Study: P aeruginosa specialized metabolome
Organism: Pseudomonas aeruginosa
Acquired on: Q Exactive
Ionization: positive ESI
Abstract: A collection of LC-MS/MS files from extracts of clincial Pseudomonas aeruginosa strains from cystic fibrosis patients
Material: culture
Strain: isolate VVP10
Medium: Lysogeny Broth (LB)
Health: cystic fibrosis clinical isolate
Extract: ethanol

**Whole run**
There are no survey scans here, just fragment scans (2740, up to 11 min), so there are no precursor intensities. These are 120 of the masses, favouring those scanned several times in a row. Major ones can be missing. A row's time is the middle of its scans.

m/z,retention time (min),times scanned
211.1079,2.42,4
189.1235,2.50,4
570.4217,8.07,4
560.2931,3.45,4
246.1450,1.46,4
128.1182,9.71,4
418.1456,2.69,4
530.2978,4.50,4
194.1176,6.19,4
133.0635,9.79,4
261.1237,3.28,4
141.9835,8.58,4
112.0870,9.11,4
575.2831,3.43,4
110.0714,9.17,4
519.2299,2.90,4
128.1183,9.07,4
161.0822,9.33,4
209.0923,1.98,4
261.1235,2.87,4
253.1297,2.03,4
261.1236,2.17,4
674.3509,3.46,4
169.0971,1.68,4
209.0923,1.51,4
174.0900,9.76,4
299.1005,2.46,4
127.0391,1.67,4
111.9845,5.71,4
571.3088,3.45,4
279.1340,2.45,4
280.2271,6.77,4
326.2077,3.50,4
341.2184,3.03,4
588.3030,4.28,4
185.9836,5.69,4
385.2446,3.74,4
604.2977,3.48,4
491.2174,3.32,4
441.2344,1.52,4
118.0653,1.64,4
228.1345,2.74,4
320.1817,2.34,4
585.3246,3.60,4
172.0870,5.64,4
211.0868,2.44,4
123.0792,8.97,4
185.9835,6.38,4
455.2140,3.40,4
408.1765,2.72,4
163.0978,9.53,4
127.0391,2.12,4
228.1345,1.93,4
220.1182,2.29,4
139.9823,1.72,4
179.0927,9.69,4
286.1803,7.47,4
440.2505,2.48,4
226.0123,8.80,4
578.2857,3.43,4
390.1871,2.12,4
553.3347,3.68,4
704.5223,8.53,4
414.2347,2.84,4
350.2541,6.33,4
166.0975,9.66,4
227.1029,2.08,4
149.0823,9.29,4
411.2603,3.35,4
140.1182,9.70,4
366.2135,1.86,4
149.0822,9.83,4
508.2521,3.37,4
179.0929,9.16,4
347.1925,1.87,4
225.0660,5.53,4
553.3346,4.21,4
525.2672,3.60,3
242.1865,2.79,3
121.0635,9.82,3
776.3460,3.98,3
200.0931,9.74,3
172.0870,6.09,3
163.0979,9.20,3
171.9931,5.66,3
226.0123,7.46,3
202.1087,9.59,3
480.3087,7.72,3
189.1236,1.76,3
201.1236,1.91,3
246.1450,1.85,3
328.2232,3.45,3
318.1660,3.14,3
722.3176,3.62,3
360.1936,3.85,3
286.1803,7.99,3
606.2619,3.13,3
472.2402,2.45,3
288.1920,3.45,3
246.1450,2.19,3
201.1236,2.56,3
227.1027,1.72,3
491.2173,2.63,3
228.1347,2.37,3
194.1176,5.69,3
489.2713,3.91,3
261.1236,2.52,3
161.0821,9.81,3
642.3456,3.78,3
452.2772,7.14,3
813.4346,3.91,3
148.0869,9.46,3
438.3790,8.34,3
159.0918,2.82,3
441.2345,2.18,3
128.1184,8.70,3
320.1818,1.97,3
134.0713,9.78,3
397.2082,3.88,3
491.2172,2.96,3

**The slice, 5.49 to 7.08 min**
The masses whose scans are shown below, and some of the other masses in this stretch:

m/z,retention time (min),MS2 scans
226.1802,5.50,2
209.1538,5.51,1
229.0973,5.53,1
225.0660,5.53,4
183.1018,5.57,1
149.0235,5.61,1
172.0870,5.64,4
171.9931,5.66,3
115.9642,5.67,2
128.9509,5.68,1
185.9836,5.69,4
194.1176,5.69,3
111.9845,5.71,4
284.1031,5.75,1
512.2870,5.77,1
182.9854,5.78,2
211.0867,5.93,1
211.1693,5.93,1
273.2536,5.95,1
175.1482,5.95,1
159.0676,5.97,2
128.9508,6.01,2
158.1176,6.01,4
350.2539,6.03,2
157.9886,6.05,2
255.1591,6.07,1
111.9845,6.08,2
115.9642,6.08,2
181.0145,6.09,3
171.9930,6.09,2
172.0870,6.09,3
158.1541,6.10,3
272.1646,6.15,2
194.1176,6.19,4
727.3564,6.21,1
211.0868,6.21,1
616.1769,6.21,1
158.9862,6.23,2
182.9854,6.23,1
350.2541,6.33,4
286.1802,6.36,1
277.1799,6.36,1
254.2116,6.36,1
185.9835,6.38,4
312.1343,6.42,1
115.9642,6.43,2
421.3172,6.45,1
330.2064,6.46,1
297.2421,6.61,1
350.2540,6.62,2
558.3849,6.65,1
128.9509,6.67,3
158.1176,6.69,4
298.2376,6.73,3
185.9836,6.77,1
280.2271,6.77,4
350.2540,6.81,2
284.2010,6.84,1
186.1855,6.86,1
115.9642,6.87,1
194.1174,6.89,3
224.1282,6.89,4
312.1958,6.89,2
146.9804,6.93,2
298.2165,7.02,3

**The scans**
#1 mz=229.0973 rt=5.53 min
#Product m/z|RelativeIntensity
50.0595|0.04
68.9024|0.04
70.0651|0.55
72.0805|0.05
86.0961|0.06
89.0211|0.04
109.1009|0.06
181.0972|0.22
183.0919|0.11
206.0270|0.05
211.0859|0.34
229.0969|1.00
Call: The ion is C13H13N2O2+.
Chance of each structure for C13H12N2O2 [M+H]+: 6,7,8,9-tetrahydrophenazine-1-carboxylic acid, O=C(O)c1cccc2nc3c(nc12)CCCC3 0.18 | 1-hydroxy-2-phenyl-1,5,6,7-tetrahydro-4H-benzimidazol-4-one, O=C1CCCc2c1nc(-c1ccccc1)n2O 0.06 | none of these 0.76
Annotated peaks: 70.0651 C4H8N+ | 183.0919 C12H11N2+ | 211.0859 C13H11N2O+ | 229.0969 C13H13N2O2+ precursor

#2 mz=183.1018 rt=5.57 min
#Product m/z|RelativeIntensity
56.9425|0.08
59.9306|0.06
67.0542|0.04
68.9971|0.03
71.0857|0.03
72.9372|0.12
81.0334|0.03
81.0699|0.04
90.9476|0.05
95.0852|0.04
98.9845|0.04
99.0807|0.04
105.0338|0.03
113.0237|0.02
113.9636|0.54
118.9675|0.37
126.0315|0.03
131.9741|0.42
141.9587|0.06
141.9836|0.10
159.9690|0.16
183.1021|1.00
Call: C10H15O3+; most likely C10H14O3 as [M+H]+. No structure assigned. Some main peaks are unassigned, so the spectrum may be mixed.

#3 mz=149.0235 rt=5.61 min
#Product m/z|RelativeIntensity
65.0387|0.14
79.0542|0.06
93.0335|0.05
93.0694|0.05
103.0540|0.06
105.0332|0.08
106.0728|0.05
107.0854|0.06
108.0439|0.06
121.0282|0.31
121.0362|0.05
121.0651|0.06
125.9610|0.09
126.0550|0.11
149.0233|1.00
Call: The ion is C8H5O3+.

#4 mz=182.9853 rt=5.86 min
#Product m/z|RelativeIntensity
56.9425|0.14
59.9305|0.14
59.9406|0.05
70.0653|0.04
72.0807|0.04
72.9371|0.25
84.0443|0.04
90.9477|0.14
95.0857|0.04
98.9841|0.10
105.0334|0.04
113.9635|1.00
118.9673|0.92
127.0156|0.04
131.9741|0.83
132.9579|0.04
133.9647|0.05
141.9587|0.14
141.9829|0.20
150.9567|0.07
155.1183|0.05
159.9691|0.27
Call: Likely inorganic or metal-containing ion.

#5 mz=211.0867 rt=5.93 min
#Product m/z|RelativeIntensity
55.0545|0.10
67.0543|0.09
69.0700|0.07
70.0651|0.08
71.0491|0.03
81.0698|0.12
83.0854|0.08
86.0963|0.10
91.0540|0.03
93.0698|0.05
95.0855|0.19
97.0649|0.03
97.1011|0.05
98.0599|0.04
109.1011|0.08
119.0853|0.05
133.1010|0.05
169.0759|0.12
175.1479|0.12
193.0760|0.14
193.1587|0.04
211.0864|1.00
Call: The ion is C13H11N2O+.

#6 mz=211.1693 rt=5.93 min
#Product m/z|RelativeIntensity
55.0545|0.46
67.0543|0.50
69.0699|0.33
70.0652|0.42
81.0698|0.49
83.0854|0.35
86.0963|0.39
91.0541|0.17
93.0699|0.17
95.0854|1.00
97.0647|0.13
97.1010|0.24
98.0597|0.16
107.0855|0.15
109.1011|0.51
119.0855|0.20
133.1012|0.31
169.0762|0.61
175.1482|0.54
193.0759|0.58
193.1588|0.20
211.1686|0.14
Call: Mass differences fit H2O to 193.1588, 2 H2O to 175.1482. Low-mass fragments fit 109.1011 C8H13+, 107.0855 C8H11+, 97.1010 C7H13+, 97.0647 C6H9O+, 95.0854 C7H11+, 93.0699 C7H9+, 83.0854 C6H11+, 81.0698 C6H9+, 69.0699 C5H9+, 67.0543 C5H7+, 55.0545 C4H7+.

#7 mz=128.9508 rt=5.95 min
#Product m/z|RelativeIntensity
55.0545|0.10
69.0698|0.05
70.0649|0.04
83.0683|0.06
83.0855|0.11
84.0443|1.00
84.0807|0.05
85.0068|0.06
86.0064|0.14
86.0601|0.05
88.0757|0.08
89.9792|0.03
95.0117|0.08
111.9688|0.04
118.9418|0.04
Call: No confident match or formula.

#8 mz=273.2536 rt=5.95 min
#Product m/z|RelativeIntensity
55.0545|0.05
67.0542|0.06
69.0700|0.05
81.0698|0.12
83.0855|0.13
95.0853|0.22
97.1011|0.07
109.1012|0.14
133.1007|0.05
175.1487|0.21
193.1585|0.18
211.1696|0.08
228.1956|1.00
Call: Mass differences fit C2H7N to 228.1956. Tentative formulas, best first: C15H33N2O2+, score 0.71. The first would be C15H32N2O2 as [M+H]+. Under C15H33N2O2+: fragment formulas: 228.1956 C13H26NO2+, 133.1007 C10H13+, 109.1012 C8H13+, 97.1011 C7H13+, 95.0853 C7H11+, 83.0855 C6H11+, 81.0698 C6H9+, 69.0700 C5H9+, 67.0542 C5H7+, 55.0545 C4H7+.

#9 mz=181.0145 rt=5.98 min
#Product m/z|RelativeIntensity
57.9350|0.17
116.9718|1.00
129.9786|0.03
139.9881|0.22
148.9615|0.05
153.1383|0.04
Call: Likely inorganic or metal-containing ion.

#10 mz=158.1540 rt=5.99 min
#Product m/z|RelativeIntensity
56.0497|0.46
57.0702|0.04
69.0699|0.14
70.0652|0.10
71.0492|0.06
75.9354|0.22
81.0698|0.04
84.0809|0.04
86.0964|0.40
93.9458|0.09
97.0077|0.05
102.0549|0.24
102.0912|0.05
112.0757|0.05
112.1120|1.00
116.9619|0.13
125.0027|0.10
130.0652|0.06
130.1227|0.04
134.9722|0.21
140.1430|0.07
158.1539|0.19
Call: C9H20NO+; most likely C9H19NO as [M+H]+. No structure assigned.
Annotated peaks: 56.0497 C3H6N+ | 57.0702 C4H9+ | 69.0699 C5H9+ | 70.0652 C4H8N+ | 71.0492 C4H7O+ | 81.0698 C6H9+ | 86.0964 C5H12N+ | 102.0912 C5H12NO+ | 112.1120 C7H14N+ | 130.1227 C7H16NO+ | 140.1430 C9H18N+ | 158.1539 C9H20NO+ precursor

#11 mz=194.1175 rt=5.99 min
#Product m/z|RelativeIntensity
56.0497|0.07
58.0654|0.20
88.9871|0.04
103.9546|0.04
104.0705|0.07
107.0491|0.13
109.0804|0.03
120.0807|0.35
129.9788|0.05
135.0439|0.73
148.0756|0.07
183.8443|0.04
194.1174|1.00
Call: [M]+ of C11H16NO2; best candidate, uncertain: (4-carboxyphenyl)methyl-trimethylazanium, C[N+](C)(C)Cc1ccc(C(=O)O)cc1.
Chance of each structure for C11H16NO2 [M]+: (4-carboxyphenyl)methyl-trimethylazanium, C[N+](C)(C)Cc1ccc(C(=O)O)cc1 0.54 | (3-carboxyphenyl)methyl-trimethylazanium, C[N+](C)(C)Cc1cccc(C(=O)O)c1 0.06 | none of these 0.40
Annotated peaks: 56.0497 C3H6N+ | 58.0654 C3H8N+ | 104.0705 C4H10NO2+ | 107.0491 C7H7O+ | 120.0807 C8H10N+ | 135.0439 C8H7O2+ | 148.0756 C9H10NO+ | 194.1174 C11H16NO2+ precursor

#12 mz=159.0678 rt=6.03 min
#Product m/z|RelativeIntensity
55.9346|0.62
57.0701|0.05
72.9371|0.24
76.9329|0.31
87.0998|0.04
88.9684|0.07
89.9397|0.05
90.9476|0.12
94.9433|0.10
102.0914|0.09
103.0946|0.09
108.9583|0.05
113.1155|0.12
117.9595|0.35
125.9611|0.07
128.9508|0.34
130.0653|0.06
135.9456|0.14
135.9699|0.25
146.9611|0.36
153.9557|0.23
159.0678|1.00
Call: Likely inorganic or metal-containing ion.

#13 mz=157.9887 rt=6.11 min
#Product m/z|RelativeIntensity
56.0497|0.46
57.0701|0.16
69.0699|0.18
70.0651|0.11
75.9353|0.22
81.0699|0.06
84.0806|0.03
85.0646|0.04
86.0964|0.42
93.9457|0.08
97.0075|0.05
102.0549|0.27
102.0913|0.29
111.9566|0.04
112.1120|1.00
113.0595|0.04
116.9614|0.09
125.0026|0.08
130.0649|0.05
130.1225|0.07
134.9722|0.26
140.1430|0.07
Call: No confident match or formula.

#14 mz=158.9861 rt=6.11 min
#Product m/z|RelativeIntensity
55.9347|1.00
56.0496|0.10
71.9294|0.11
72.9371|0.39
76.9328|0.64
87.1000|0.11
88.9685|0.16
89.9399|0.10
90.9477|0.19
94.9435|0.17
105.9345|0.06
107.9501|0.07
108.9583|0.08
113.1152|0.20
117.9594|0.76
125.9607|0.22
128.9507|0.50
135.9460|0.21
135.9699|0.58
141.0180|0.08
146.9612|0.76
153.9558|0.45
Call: Likely inorganic or metal-containing ion.

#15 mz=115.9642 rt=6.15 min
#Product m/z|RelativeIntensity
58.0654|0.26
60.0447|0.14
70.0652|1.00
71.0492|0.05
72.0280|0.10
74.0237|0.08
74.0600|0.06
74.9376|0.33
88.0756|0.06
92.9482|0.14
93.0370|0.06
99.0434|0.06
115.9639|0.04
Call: Unassigned.

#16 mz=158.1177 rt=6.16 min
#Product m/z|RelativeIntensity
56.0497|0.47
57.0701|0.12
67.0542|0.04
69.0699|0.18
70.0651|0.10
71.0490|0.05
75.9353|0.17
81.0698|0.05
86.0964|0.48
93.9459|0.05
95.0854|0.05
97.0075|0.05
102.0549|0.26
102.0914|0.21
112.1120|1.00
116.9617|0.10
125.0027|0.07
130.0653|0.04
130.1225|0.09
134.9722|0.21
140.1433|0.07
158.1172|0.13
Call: C8H16NO2+; most likely C8H15NO2 as [M+H]+. No structure assigned. Class: Carboxylic acids and derivatives.
Annotated peaks: 56.0497 C3H6N+ | 57.0701 C4H9+ | 69.0699 C5H9+ | 70.0651 C4H8N+ | 71.0490 C4H7O+ | 81.0698 C6H9+ | 86.0964 C5H12N+ | 95.0854 C7H11+ | 102.0549 C4H8NO2+ | 102.0914 C5H12NO+ | 112.1120 C7H14N+ | 130.1225 C7H16NO+ | 158.1172 C8H16NO2+ precursor

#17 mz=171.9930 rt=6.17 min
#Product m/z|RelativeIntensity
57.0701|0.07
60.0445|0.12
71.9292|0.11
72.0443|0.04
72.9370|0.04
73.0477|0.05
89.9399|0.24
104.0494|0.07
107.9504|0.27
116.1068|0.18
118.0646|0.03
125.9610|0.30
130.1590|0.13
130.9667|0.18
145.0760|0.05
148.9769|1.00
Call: Likely inorganic or metal-containing ion.

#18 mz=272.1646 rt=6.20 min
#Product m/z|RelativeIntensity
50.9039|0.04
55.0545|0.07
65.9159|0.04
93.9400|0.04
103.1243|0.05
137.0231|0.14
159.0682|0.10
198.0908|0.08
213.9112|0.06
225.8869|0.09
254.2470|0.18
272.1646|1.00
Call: Tentative composition C17H22NO2+. This scan alone may not settle the call.

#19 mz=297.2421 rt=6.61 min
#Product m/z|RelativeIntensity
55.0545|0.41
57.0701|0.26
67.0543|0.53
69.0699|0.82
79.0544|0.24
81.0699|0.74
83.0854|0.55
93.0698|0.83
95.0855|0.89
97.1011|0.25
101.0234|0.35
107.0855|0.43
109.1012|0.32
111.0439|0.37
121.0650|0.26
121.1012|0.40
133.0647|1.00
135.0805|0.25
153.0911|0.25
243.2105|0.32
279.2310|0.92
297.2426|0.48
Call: The ion is C18H33O3+. This scan alone may not settle the call.
Annotated peaks: 55.0545 C4H7+ | 57.0701 C4H9+ | 67.0543 C5H7+ | 69.0699 C5H9+ | 79.0544 C6H7+ | 81.0699 C6H9+ | 83.0854 C6H11+ | 93.0698 C7H9+ | 95.0855 C7H11+ | 97.1011 C7H13+ | 101.0234 C4H5O3+ | 107.0855 C8H11+ | 109.1012 C8H13+ | 111.0439 C6H7O2+ | 121.0650 C8H9O+ | 121.1012 C9H13+ | 133.0647 C9H9O+ | 135.0805 C9H11O+ | 153.0911 C9H13O2+ | 243.2105 C18H27+ | 279.2310 C18H31O2+ | 297.2426 C18H33O3+ precursor

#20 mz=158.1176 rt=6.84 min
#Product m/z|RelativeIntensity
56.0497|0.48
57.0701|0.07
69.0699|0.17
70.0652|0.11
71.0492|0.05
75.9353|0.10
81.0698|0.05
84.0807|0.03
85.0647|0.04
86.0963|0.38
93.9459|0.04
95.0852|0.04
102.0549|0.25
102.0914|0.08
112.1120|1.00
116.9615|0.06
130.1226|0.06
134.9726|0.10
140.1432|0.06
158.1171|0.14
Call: C8H16NO2+; most likely C8H15NO2 as [M+H]+. No structure assigned.
Annotated peaks: 56.0497 C3H6N+ | 57.0701 C4H9+ | 69.0699 C5H9+ | 70.0652 C4H8N+ | 71.0492 C4H7O+ | 81.0698 C6H9+ | 86.0963 C5H12N+ | 102.0549 C4H8NO2+ | 102.0914 C5H12NO+ | 112.1120 C7H14N+ | 130.1226 C7H16NO+ | 158.1171 C8H16NO2+ precursor

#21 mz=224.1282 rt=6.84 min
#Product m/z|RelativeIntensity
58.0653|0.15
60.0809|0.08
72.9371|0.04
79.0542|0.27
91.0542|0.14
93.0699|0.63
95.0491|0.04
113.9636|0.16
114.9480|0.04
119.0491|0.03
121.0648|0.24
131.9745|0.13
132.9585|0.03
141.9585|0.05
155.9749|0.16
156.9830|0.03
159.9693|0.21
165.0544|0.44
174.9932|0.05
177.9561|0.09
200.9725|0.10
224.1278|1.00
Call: The ion is C12H18NO3+.
Annotated peaks: 58.0653 C3H8N+ | 60.0809 C3H10N+ | 79.0542 C6H7+ | 91.0542 C7H7+ | 93.0699 C7H9+ | 95.0491 C6H7O+ | 119.0491 C8H7O+ | 121.0648 C8H9O+ | 165.0544 C9H9O3+ | 224.1278 C12H18NO3+ precursor

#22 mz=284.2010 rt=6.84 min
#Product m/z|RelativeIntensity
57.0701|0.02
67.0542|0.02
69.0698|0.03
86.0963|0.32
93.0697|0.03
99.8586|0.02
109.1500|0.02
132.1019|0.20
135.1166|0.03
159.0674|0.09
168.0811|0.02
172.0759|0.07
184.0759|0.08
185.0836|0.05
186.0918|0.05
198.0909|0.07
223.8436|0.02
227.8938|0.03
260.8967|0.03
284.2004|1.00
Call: C19H26NO+; most likely C19H25NO as [M+H]+. No structure assigned. Class: Quinolines and derivatives.
Chance of each structure for C19H25NO [M+H]+: CCCCCCCCC=Cc1cc(=O)c2ccccc2[nH]1 (in silico) 0.12 | 3-methyl-2-[(E)-non-1-enyl]-3H-quinolin-4-one, CCCCCCCC=CC1=Nc2ccccc2C(=O)C1C 0.09 | none of these 0.79
Annotated peaks: 57.0701 C4H9+ | 67.0542 C5H7+ | 69.0698 C5H9+ | 86.0963 C5H12N+ | 93.0697 C7H9+ | 135.1166 C10H15+ | 159.0674 C10H9NO+• | 168.0811 C12H10N+ | 172.0759 C11H10NO+ | 184.0759 C12H10NO+ | 185.0836 C12H11NO+• | 186.0918 C12H12NO+ | 198.0909 C13H12NO+ | 284.2004 C19H26NO+ precursor

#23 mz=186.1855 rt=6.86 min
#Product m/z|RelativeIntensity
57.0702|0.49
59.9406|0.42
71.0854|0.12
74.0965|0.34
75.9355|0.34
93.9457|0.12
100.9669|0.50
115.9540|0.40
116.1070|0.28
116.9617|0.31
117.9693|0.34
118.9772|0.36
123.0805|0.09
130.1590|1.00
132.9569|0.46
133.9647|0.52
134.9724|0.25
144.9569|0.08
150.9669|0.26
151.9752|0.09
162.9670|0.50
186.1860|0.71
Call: C11H24NO+; most likely C11H23NO as [M+H]+. No structure assigned.

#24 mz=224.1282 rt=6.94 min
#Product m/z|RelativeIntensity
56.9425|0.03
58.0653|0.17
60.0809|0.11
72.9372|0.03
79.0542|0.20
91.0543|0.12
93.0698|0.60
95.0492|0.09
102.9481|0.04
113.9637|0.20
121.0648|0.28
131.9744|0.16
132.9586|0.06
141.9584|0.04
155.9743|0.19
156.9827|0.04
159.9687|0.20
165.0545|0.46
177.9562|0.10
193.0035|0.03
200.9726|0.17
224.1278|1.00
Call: The ion is C12H18NO3+.
Annotated peaks: 58.0653 C3H8N+ | 60.0809 C3H10N+ | 79.0542 C6H7+ | 91.0543 C7H7+ | 93.0698 C7H9+ | 95.0492 C6H7O+ | 121.0648 C8H9O+ | 165.0545 C9H9O3+ | 224.1278 C12H18NO3+ precursor

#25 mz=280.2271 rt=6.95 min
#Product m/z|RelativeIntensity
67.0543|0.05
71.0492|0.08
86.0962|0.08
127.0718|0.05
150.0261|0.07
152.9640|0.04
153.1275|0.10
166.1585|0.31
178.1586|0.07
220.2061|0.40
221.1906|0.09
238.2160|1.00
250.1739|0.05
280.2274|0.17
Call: The ion is C17H30NO2+.
Annotated peaks: 67.0543 C5H7+ | 71.0492 C4H7O+ | 86.0962 C5H12N+ | 153.1275 C10H17O+ | 166.1585 C11H20N+ | 178.1586 C12H20N+ | 220.2061 C15H26N+ | 221.1906 C15H25O+ | 238.2160 C15H28NO+ | 280.2274 C17H30NO2+ precursor

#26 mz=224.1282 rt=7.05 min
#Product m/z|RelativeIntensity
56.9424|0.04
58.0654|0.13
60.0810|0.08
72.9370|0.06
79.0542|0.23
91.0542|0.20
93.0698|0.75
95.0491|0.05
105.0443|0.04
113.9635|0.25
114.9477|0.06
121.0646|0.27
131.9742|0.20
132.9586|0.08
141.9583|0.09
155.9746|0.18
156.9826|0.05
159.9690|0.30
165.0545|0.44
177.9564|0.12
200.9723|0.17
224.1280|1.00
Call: The ion is C12H18NO3+.
Annotated peaks: 58.0654 C3H8N+ | 60.0810 C3H10N+ | 79.0542 C6H7+ | 91.0542 C7H7+ | 93.0698 C7H9+ | 95.0491 C6H7O+ | 121.0646 C8H9O+ | 165.0545 C9H9O3+ | 224.1280 C12H18NO3+ precursor

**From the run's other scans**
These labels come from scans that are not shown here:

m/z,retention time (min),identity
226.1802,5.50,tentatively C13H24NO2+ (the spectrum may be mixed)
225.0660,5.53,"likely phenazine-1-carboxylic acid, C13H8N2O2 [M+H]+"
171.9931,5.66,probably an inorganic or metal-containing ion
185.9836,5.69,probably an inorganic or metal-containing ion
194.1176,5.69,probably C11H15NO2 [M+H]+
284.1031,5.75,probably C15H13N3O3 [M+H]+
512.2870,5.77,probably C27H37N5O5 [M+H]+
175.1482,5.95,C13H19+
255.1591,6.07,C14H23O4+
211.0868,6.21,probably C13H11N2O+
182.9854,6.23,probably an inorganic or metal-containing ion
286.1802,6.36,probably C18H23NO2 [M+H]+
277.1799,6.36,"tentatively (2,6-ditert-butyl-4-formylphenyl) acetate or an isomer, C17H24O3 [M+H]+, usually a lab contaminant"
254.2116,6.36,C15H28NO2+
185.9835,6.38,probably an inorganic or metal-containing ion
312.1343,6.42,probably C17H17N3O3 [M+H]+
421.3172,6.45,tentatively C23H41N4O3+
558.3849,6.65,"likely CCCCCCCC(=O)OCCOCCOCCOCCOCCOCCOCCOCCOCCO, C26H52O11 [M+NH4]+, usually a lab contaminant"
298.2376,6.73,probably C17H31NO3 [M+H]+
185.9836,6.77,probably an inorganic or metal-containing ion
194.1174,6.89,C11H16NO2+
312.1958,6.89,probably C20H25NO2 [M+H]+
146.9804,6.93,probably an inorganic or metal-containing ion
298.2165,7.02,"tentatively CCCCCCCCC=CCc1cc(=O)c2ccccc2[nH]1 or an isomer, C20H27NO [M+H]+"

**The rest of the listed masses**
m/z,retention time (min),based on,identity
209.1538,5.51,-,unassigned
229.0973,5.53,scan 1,C13H13N2O2+
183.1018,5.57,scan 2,probably C10H14O3 [M+H]+ (the spectrum may be mixed)
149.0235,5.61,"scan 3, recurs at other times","probably C8H5O3+ (perhaps background, or a peak's tail)"
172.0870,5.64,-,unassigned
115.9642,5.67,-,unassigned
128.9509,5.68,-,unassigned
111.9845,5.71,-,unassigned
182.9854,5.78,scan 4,probably an inorganic or metal-containing ion
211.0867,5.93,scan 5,probably C13H11N2O+
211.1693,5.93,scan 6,unassigned
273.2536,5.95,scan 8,unassigned
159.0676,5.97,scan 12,probably an inorganic or metal-containing ion
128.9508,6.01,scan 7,unassigned
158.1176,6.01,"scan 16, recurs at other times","probably C8H15NO2 [M+H]+ (perhaps background, or a peak's tail)"
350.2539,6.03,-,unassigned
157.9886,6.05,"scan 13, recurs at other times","unassigned (perhaps background, or a peak's tail)"
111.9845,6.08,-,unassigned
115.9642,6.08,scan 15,unassigned
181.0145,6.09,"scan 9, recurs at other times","probably an inorganic or metal-containing ion (perhaps background, or a peak's tail)"
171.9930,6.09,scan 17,probably an inorganic or metal-containing ion
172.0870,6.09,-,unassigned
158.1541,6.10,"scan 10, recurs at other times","probably C9H19NO [M+H]+ (perhaps background, or a peak's tail)"
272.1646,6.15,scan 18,tentatively C17H22NO2+
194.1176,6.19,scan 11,"tentatively (4-carboxyphenyl)methyl-trimethylazanium, C11H16NO2 [M]+, usually a lab contaminant"
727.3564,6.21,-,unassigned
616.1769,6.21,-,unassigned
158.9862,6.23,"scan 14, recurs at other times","probably an inorganic or metal-containing ion (perhaps background, or a peak's tail)"
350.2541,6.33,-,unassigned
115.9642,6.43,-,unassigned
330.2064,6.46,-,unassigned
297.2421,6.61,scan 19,probably C18H33O3+
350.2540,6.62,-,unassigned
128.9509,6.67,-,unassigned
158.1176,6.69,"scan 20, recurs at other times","probably C8H15NO2 [M+H]+ (perhaps background, or a peak's tail)"
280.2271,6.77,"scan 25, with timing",probably [M+H-H2O]+ of the molecule that gives 298.2376 (C17H31NO3)
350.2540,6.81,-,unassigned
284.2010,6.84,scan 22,probably C19H25NO [M+H]+
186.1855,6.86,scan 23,probably C11H23NO [M+H]+
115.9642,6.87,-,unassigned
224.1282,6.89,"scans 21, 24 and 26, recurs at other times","C12H18NO3+ (perhaps background, or a peak's tail)"

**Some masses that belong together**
- At 6.73 min, 2 masses probably come from one molecule, C17H31NO3: 298.2376 [M+H]+ and 280.2271 [M+H-H2O]+.